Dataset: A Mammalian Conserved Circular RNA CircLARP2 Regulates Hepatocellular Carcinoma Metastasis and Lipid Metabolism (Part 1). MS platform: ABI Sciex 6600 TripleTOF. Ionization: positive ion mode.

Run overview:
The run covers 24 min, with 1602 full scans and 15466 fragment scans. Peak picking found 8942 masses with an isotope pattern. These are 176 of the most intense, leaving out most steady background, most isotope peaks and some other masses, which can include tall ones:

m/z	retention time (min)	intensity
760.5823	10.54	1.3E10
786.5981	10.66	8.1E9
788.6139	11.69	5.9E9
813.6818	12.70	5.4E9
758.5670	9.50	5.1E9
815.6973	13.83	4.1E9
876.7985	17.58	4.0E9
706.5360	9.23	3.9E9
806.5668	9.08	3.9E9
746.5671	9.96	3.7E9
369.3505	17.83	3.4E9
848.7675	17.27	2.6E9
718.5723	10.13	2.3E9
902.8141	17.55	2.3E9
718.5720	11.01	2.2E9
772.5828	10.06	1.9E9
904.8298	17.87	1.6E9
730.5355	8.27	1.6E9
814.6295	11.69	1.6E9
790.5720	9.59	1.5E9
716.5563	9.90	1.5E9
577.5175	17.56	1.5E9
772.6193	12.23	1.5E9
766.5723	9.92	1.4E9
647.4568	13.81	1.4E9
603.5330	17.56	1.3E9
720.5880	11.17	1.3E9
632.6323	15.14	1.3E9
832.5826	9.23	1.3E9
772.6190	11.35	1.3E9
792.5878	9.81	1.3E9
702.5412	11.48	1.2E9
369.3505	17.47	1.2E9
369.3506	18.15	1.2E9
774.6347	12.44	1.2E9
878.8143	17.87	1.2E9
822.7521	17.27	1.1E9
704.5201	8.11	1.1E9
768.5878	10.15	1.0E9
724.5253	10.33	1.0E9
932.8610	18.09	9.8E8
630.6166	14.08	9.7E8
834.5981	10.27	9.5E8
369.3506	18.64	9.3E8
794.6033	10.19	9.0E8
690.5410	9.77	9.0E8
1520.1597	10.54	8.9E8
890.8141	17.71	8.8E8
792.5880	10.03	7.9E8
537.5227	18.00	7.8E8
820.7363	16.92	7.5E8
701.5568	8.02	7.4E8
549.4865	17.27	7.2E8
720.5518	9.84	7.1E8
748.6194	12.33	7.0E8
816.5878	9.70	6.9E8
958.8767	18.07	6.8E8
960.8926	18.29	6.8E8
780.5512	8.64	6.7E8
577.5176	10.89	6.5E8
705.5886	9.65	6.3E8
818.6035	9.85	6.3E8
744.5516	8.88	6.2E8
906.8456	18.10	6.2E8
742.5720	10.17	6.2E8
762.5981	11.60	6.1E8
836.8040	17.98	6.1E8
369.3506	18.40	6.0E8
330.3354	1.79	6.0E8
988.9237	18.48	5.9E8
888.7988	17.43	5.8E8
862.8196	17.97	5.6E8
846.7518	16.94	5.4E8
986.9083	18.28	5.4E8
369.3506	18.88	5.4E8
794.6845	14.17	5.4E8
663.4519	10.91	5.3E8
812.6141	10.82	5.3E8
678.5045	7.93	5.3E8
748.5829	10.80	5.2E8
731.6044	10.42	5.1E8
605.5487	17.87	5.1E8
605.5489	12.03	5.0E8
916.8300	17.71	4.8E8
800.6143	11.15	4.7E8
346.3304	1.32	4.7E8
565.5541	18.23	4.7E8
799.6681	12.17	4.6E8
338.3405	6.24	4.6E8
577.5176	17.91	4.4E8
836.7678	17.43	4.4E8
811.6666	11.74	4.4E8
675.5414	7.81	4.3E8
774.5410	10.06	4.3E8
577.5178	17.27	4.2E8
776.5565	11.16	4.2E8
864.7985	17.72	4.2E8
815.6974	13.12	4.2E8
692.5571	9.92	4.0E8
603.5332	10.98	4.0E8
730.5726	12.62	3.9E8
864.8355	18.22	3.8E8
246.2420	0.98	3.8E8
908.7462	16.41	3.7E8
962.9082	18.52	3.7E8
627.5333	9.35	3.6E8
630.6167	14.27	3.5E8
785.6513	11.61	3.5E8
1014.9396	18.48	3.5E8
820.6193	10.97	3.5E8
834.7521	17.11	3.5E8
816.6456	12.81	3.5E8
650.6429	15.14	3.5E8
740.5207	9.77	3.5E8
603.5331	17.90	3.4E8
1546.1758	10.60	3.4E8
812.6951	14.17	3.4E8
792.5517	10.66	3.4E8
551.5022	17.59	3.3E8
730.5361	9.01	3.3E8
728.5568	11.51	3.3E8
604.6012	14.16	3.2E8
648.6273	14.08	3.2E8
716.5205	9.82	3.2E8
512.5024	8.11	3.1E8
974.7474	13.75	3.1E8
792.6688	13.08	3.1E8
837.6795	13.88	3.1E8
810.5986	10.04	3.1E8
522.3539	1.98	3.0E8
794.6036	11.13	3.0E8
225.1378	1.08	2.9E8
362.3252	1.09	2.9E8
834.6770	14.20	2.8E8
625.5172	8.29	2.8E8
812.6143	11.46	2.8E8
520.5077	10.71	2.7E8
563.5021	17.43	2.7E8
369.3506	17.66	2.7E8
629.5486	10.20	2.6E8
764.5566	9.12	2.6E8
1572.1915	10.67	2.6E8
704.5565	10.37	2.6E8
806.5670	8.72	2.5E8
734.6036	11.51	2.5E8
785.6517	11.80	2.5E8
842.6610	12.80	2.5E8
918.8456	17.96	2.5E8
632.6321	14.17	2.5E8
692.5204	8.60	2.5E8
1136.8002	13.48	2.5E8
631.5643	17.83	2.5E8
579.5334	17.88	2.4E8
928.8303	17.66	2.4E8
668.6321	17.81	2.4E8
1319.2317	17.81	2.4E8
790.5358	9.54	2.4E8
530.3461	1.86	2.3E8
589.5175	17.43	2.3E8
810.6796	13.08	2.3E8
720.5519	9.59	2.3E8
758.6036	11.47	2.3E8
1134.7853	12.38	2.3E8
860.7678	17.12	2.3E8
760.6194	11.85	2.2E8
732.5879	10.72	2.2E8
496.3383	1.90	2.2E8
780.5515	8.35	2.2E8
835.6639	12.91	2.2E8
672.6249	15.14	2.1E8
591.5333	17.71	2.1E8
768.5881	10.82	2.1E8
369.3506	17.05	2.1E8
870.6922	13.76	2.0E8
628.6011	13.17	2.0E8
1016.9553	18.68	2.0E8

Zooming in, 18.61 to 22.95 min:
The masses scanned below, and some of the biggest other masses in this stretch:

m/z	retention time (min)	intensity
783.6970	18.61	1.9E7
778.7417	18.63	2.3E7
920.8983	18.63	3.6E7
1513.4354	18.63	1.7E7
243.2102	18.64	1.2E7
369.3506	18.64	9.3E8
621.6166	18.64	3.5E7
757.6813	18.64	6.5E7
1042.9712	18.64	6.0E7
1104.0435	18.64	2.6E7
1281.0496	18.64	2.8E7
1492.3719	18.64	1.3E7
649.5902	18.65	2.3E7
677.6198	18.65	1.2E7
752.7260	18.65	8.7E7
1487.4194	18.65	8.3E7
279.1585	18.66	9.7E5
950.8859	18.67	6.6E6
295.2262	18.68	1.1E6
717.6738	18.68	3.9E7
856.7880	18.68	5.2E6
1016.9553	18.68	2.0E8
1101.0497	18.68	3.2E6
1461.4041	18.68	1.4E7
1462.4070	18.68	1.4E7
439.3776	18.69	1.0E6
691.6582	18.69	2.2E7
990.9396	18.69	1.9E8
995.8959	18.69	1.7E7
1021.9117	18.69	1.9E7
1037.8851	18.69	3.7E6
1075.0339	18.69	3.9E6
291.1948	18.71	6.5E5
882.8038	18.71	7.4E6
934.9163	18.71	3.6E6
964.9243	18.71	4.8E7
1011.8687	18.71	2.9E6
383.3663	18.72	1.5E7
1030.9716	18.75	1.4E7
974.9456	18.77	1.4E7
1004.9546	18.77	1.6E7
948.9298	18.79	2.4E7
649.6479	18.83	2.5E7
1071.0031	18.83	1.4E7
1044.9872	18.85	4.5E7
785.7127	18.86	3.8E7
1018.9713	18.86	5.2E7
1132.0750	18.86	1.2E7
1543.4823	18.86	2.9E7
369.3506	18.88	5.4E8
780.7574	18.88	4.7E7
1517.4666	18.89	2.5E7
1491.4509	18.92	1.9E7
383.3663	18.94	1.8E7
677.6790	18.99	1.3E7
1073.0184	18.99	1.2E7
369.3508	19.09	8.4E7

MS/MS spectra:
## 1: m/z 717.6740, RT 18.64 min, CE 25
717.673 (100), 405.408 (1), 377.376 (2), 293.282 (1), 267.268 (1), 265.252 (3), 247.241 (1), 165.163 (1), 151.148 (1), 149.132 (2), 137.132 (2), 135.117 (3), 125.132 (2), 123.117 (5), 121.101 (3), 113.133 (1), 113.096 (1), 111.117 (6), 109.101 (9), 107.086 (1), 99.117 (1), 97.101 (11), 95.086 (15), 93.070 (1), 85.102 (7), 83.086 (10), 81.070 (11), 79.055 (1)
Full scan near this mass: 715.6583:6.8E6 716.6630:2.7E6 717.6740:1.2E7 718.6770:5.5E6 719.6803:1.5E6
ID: Best ion formula, uncertain: C47H89O4+.

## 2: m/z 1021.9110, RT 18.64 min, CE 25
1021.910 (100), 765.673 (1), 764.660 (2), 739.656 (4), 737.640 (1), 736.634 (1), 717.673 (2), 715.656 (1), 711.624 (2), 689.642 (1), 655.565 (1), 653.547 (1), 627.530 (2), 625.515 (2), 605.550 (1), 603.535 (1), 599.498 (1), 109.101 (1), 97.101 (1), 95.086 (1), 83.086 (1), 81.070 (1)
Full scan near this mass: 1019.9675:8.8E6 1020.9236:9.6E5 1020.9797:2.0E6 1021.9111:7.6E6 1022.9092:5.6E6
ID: C65H122NaO6+; most likely C65H122O6 as [M+Na]+. No structure assigned. Class: Glycerolipids.

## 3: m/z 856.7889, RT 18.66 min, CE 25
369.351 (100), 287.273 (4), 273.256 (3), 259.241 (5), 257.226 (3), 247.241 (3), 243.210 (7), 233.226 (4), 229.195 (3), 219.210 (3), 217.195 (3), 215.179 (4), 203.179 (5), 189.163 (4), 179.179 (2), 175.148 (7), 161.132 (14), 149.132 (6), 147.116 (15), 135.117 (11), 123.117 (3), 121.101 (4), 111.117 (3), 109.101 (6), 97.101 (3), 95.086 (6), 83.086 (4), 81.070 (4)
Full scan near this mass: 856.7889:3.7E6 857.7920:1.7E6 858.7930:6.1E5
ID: A weak lead: CE 32:5, C59H98O2, [M+NH4]+.

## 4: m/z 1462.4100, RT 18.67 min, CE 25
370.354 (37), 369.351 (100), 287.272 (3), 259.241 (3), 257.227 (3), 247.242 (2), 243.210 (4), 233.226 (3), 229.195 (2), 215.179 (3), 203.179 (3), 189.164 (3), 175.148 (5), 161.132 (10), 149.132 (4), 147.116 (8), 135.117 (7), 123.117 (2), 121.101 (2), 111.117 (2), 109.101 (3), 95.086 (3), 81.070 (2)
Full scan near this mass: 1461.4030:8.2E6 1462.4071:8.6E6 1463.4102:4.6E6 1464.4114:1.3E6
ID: Small ions: 161.132 C12H17+, 147.116 C11H15+, 135.117 C10H15+.

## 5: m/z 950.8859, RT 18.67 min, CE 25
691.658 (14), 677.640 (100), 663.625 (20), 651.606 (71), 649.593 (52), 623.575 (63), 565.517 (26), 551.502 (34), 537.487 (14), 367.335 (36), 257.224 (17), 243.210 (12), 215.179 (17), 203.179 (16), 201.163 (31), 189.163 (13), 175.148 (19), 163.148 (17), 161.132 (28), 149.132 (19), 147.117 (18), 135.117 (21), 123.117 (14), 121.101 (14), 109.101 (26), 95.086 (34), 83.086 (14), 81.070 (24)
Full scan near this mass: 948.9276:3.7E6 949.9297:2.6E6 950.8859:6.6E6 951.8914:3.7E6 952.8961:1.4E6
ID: Small ions: 149.132 C11H17+, 135.117 C10H15+, 109.101 C8H13+, 95.086 C7H11+, 81.070 C6H9+.

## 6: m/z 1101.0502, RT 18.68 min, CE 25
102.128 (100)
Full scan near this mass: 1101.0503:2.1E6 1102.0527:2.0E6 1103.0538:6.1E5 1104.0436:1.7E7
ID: Best ion formula, uncertain: C71H138NO6+.

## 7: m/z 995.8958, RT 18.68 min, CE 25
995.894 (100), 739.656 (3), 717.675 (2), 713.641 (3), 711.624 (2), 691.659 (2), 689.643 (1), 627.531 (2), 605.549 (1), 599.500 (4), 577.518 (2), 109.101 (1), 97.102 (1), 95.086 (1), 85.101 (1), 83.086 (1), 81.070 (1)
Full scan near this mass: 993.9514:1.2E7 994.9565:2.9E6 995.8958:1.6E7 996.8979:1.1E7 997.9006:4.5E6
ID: Best ion formula, uncertain: C63H120NaO6+.

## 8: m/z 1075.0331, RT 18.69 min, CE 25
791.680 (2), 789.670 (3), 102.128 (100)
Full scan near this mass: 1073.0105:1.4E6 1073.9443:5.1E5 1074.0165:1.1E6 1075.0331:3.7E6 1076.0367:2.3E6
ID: Best ion formula, uncertain: C69H136NO6+.

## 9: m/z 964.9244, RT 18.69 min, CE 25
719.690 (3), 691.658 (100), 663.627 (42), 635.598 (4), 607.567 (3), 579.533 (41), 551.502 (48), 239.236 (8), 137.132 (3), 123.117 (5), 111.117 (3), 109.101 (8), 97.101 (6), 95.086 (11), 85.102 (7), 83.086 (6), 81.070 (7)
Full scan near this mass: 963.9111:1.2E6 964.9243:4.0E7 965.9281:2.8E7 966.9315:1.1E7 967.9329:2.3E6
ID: [M+NH4]+ of TG 58:0, C61H118O6 (rule-based lipid annotation).

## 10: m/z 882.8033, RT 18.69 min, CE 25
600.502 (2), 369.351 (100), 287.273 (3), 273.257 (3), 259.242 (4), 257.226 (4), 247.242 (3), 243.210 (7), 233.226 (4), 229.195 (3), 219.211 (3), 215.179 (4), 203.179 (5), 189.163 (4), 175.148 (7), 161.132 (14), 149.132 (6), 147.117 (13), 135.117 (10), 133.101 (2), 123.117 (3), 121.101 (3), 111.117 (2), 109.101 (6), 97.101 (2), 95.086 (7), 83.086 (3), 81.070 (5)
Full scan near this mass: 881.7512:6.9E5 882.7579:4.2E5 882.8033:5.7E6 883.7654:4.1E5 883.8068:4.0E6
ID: Small ions: 161.132 C12H17+, 147.117 C11H15+, 135.117 C10H15+, 109.101 C8H13+, 95.086 C7H11+.

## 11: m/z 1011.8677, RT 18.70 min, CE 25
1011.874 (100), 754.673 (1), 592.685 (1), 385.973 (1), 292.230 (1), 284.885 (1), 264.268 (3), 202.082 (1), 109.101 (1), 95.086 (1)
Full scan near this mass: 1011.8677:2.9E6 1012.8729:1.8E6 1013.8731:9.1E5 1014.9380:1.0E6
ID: Appears at about the same time as scan 7, and the two masses fit one molecule, C63H120O6, as [M+Na]+ there and [M+K]+ here. That would make the ion C63H120KO6+.

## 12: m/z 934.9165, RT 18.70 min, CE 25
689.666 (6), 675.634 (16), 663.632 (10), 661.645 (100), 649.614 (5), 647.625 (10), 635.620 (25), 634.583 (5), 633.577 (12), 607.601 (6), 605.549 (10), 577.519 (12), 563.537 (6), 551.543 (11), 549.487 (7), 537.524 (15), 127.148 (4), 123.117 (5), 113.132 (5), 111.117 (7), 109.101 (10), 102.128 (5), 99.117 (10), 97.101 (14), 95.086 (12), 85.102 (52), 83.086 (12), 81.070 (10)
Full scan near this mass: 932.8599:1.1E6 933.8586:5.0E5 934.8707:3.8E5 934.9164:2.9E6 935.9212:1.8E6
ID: Small ions: 99.117 C7H15+, 97.101 C7H13+, 95.086 C7H11+, 85.102 C6H13+, 83.086 C6H11+.

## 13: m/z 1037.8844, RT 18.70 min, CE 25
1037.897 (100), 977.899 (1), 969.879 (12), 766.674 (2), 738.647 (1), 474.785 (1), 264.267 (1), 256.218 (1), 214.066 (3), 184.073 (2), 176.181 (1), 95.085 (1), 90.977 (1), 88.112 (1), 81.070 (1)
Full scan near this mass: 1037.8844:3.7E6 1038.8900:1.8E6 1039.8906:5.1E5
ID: Appears at about the same time as scan 2, and together they fit one molecule, C65H122O6, as [M+Na]+ there and [M+K]+ here. So this ion is probably C65H122KO6+.

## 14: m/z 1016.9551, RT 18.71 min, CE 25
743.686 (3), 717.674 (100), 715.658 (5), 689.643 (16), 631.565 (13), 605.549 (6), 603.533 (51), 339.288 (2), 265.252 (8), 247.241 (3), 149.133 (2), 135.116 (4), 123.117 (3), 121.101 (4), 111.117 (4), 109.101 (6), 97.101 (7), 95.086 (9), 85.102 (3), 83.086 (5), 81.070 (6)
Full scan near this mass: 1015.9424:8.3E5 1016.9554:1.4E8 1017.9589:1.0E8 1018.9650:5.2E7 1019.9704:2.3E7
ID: Comes out with scan 2, and the two masses fit one molecule, C65H122O6, as [M+Na]+ there and [M+NH4]+ here. triacylglycerol; TG 62:2; C65H122O6; [M+NH4]+. Only the total of carbons and double bonds is known.

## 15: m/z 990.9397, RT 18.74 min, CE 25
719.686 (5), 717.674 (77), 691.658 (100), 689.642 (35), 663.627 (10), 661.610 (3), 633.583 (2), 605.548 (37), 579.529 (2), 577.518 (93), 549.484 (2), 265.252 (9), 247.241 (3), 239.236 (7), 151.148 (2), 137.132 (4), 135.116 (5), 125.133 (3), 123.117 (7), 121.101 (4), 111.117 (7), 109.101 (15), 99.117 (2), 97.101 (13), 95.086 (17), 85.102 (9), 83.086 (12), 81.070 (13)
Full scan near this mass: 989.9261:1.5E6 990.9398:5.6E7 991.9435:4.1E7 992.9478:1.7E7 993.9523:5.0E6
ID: Elutes with scan 7, and the two masses fit one molecule, C63H120O6, as [M+Na]+ there and [M+NH4]+ here. Lipid: TG 60:1 (C63H120O6, [M+NH4]+). Only the total of carbons and double bonds is known.

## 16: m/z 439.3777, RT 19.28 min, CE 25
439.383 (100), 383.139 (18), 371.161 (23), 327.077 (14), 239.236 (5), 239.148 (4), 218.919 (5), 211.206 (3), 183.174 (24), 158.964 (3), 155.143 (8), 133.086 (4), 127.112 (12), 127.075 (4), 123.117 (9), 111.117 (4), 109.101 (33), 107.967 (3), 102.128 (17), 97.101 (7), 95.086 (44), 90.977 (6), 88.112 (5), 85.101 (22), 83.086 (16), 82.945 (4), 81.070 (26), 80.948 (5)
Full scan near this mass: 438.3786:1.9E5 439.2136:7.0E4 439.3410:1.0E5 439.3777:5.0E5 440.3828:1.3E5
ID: Small ions: 109.101 C8H13+, 102.128 C6H16N+, 95.086 C7H11+, 85.101 C6H13+, 81.070 C6H9+.

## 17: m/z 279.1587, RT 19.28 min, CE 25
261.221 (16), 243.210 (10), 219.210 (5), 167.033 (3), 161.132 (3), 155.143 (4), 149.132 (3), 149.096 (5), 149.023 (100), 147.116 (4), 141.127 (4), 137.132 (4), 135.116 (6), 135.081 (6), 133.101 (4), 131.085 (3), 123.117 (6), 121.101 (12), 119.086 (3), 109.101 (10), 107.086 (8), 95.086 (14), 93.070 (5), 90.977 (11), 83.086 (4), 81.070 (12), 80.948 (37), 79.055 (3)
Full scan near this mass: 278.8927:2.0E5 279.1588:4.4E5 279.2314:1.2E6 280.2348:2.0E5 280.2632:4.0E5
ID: C16H23O4+; most likely C16H22O4 as [M+H]+. No structure assigned. Class: Benzene and substituted derivatives. The spectrum may be mixed.

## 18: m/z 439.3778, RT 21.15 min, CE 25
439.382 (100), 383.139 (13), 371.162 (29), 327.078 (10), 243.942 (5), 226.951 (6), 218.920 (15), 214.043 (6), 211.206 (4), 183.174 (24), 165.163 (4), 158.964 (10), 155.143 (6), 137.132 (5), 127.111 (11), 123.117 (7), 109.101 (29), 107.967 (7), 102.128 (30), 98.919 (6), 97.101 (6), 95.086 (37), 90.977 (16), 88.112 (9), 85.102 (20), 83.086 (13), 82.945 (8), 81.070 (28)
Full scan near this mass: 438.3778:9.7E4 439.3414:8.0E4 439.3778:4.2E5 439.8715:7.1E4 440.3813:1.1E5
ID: Small ions: 109.101 C8H13+, 102.128 C6H16N+, 95.086 C7H11+, 85.102 C6H13+, 81.070 C6H9+.

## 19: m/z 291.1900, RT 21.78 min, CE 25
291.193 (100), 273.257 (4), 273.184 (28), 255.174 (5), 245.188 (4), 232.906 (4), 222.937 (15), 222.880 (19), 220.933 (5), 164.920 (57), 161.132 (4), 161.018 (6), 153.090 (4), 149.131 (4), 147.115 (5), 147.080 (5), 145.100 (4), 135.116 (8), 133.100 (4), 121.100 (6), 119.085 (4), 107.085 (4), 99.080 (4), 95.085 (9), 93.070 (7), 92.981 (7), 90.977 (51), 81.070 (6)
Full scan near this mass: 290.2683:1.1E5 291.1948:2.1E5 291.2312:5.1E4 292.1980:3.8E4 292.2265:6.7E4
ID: Small ions: 107.085 C8H11+, 99.080 C6H11O+, 95.085 C7H11+, 93.070 C7H9+, 81.070 C6H9+.

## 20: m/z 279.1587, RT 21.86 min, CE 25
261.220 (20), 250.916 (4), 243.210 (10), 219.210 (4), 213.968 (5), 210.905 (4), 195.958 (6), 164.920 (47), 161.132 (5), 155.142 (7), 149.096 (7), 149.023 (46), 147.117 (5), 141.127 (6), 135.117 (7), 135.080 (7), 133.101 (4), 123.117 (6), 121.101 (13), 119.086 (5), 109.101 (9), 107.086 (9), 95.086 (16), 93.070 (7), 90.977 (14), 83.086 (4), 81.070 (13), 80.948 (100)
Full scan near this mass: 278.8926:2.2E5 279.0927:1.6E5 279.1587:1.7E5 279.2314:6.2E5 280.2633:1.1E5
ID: Best ion formula, uncertain: C16H23O4+. The spectrum may be mixed.

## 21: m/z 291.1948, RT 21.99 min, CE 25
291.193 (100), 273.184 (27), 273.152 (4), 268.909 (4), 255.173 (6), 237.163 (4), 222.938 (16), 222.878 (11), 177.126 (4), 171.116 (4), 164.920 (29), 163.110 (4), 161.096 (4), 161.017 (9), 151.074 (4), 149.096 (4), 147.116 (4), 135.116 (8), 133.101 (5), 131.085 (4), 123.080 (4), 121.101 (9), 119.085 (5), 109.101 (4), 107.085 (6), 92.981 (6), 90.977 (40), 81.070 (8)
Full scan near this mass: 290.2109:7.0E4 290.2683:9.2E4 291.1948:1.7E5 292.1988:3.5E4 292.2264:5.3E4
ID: Mass differences fit H2O to 273.184. Small ions: 123.080 C8H11O+, 121.101 C9H13+, 109.101 C8H13+, 107.085 C8H11+, 81.070 C6H9+.

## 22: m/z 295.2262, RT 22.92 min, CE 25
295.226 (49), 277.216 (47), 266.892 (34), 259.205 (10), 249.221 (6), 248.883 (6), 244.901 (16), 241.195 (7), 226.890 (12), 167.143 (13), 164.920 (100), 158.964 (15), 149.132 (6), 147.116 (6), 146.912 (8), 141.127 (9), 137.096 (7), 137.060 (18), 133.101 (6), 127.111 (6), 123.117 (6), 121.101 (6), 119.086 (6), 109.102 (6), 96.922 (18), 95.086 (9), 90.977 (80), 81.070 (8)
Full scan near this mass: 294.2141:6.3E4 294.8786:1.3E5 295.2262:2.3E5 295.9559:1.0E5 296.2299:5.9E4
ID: Mass differences fit H2O to 277.216. C18H31O3+; most likely C18H30O3 as [M+H]+. No structure assigned. Some main peaks are unassigned, so the spectrum may be mixed. The spectrum may be mixed.

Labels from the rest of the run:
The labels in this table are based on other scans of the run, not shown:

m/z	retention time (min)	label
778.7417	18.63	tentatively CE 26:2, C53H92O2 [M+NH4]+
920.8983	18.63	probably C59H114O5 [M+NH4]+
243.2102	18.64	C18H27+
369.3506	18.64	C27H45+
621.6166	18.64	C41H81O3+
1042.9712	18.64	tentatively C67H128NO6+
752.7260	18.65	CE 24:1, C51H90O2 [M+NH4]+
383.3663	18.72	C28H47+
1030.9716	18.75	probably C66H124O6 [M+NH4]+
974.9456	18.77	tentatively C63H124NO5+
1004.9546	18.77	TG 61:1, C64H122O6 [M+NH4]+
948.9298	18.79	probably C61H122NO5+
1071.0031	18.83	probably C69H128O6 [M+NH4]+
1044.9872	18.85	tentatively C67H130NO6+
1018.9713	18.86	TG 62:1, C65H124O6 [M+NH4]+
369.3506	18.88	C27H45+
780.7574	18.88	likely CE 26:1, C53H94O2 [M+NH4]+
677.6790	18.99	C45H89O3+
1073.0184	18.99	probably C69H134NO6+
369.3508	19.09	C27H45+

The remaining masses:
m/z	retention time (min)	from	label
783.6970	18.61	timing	probably [M+Na]+ of the molecule that gives 778.7417 (tentatively CE 26:2)
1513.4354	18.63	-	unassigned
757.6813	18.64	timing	probably [M+Na]+ of the molecule that gives 752.7260 (CE 24:1)
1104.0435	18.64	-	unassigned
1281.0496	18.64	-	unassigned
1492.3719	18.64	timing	probably [2M+Na]+ of the molecule that gives 752.7260 (CE 24:1)
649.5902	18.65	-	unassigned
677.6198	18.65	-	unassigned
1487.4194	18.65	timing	probably [2M+NH4]+ of the molecule that gives 752.7260 (CE 24:1)
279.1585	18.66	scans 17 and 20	probably C16H22O4 [M+H]+ (the spectrum may be mixed)
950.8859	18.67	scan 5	unassigned
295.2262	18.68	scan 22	probably C18H30O3 [M+H]+ (the spectrum may be mixed)
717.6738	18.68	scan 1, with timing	C47H89O4+, probably an in-source fragment of the molecule that gives 1016.9553 (TG 62:2)
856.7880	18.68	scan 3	tentatively CE 32:5, C59H98O2 [M+NH4]+
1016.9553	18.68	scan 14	TG 62:2, C65H122O6 [M+NH4]+
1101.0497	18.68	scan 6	tentatively C71H138NO6+
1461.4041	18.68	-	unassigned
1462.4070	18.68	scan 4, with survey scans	probably an isotope peak of 1461.4041
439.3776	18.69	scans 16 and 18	unassigned
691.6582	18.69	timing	probably an in-source fragment of the molecule that gives 990.9396 (TG 60:1)
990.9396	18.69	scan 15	TG 60:1, C63H120O6 [M+NH4]+
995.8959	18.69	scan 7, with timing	probably [M+Na]+ of the molecule that gives 990.9396 (TG 60:1)
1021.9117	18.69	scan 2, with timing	probably [M+Na]+ of the molecule that gives 1016.9553 (TG 62:2)
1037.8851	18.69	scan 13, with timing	probably [M+K]+ of the molecule that gives 1016.9553 (TG 62:2)
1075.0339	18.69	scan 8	tentatively C69H136NO6+
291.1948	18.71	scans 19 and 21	unassigned
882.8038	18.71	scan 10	unassigned
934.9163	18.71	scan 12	unassigned
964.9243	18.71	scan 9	TG 58:0, C61H118O6 [M+NH4]+
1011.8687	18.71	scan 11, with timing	probably [M+K]+ of the molecule that gives 990.9396 (TG 60:1)
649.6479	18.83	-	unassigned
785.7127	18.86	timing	probably [M+Na]+ of the molecule that gives 780.7574 (likely CE 26:1)
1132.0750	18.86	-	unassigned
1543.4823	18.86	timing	probably [2M+NH4]+ of the molecule that gives 780.7574 (likely CE 26:1)
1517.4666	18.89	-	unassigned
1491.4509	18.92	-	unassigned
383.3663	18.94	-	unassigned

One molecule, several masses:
- At 18.63 min, 2 masses probably come from one molecule, tentatively CE 26:2 (C53H92O2): 778.7417 [M+NH4]+ and 783.6970 [M+Na]+.
- At 18.65 min, 4 masses probably come from one molecule, CE 24:1 (C51H90O2): 752.7260 [M+NH4]+, 757.6813 [M+Na]+, 1492.3719 [2M+Na]+ and 1487.4194 [2M+NH4]+.
- At 18.68 min, 4 masses probably come from one molecule, TG 62:2 (C65H122O6): 1016.9553 [M+NH4]+, 1021.9117 [M+Na]+, 1037.8851 [M+K]+ and 717.6738 fragment.
- At 18.69 min, 4 masses probably come from one molecule, TG 60:1 (C63H120O6): 990.9396 [M+NH4]+, 995.8959 [M+Na]+, 1011.8687 [M+K]+ and 691.6582 fragment.
- At 18.88 min, 3 masses probably come from one molecule, likely CE 26:1 (C53H94O2): 780.7574 [M+NH4]+, 785.7127 [M+Na]+ and 1543.4823 [2M+NH4]+.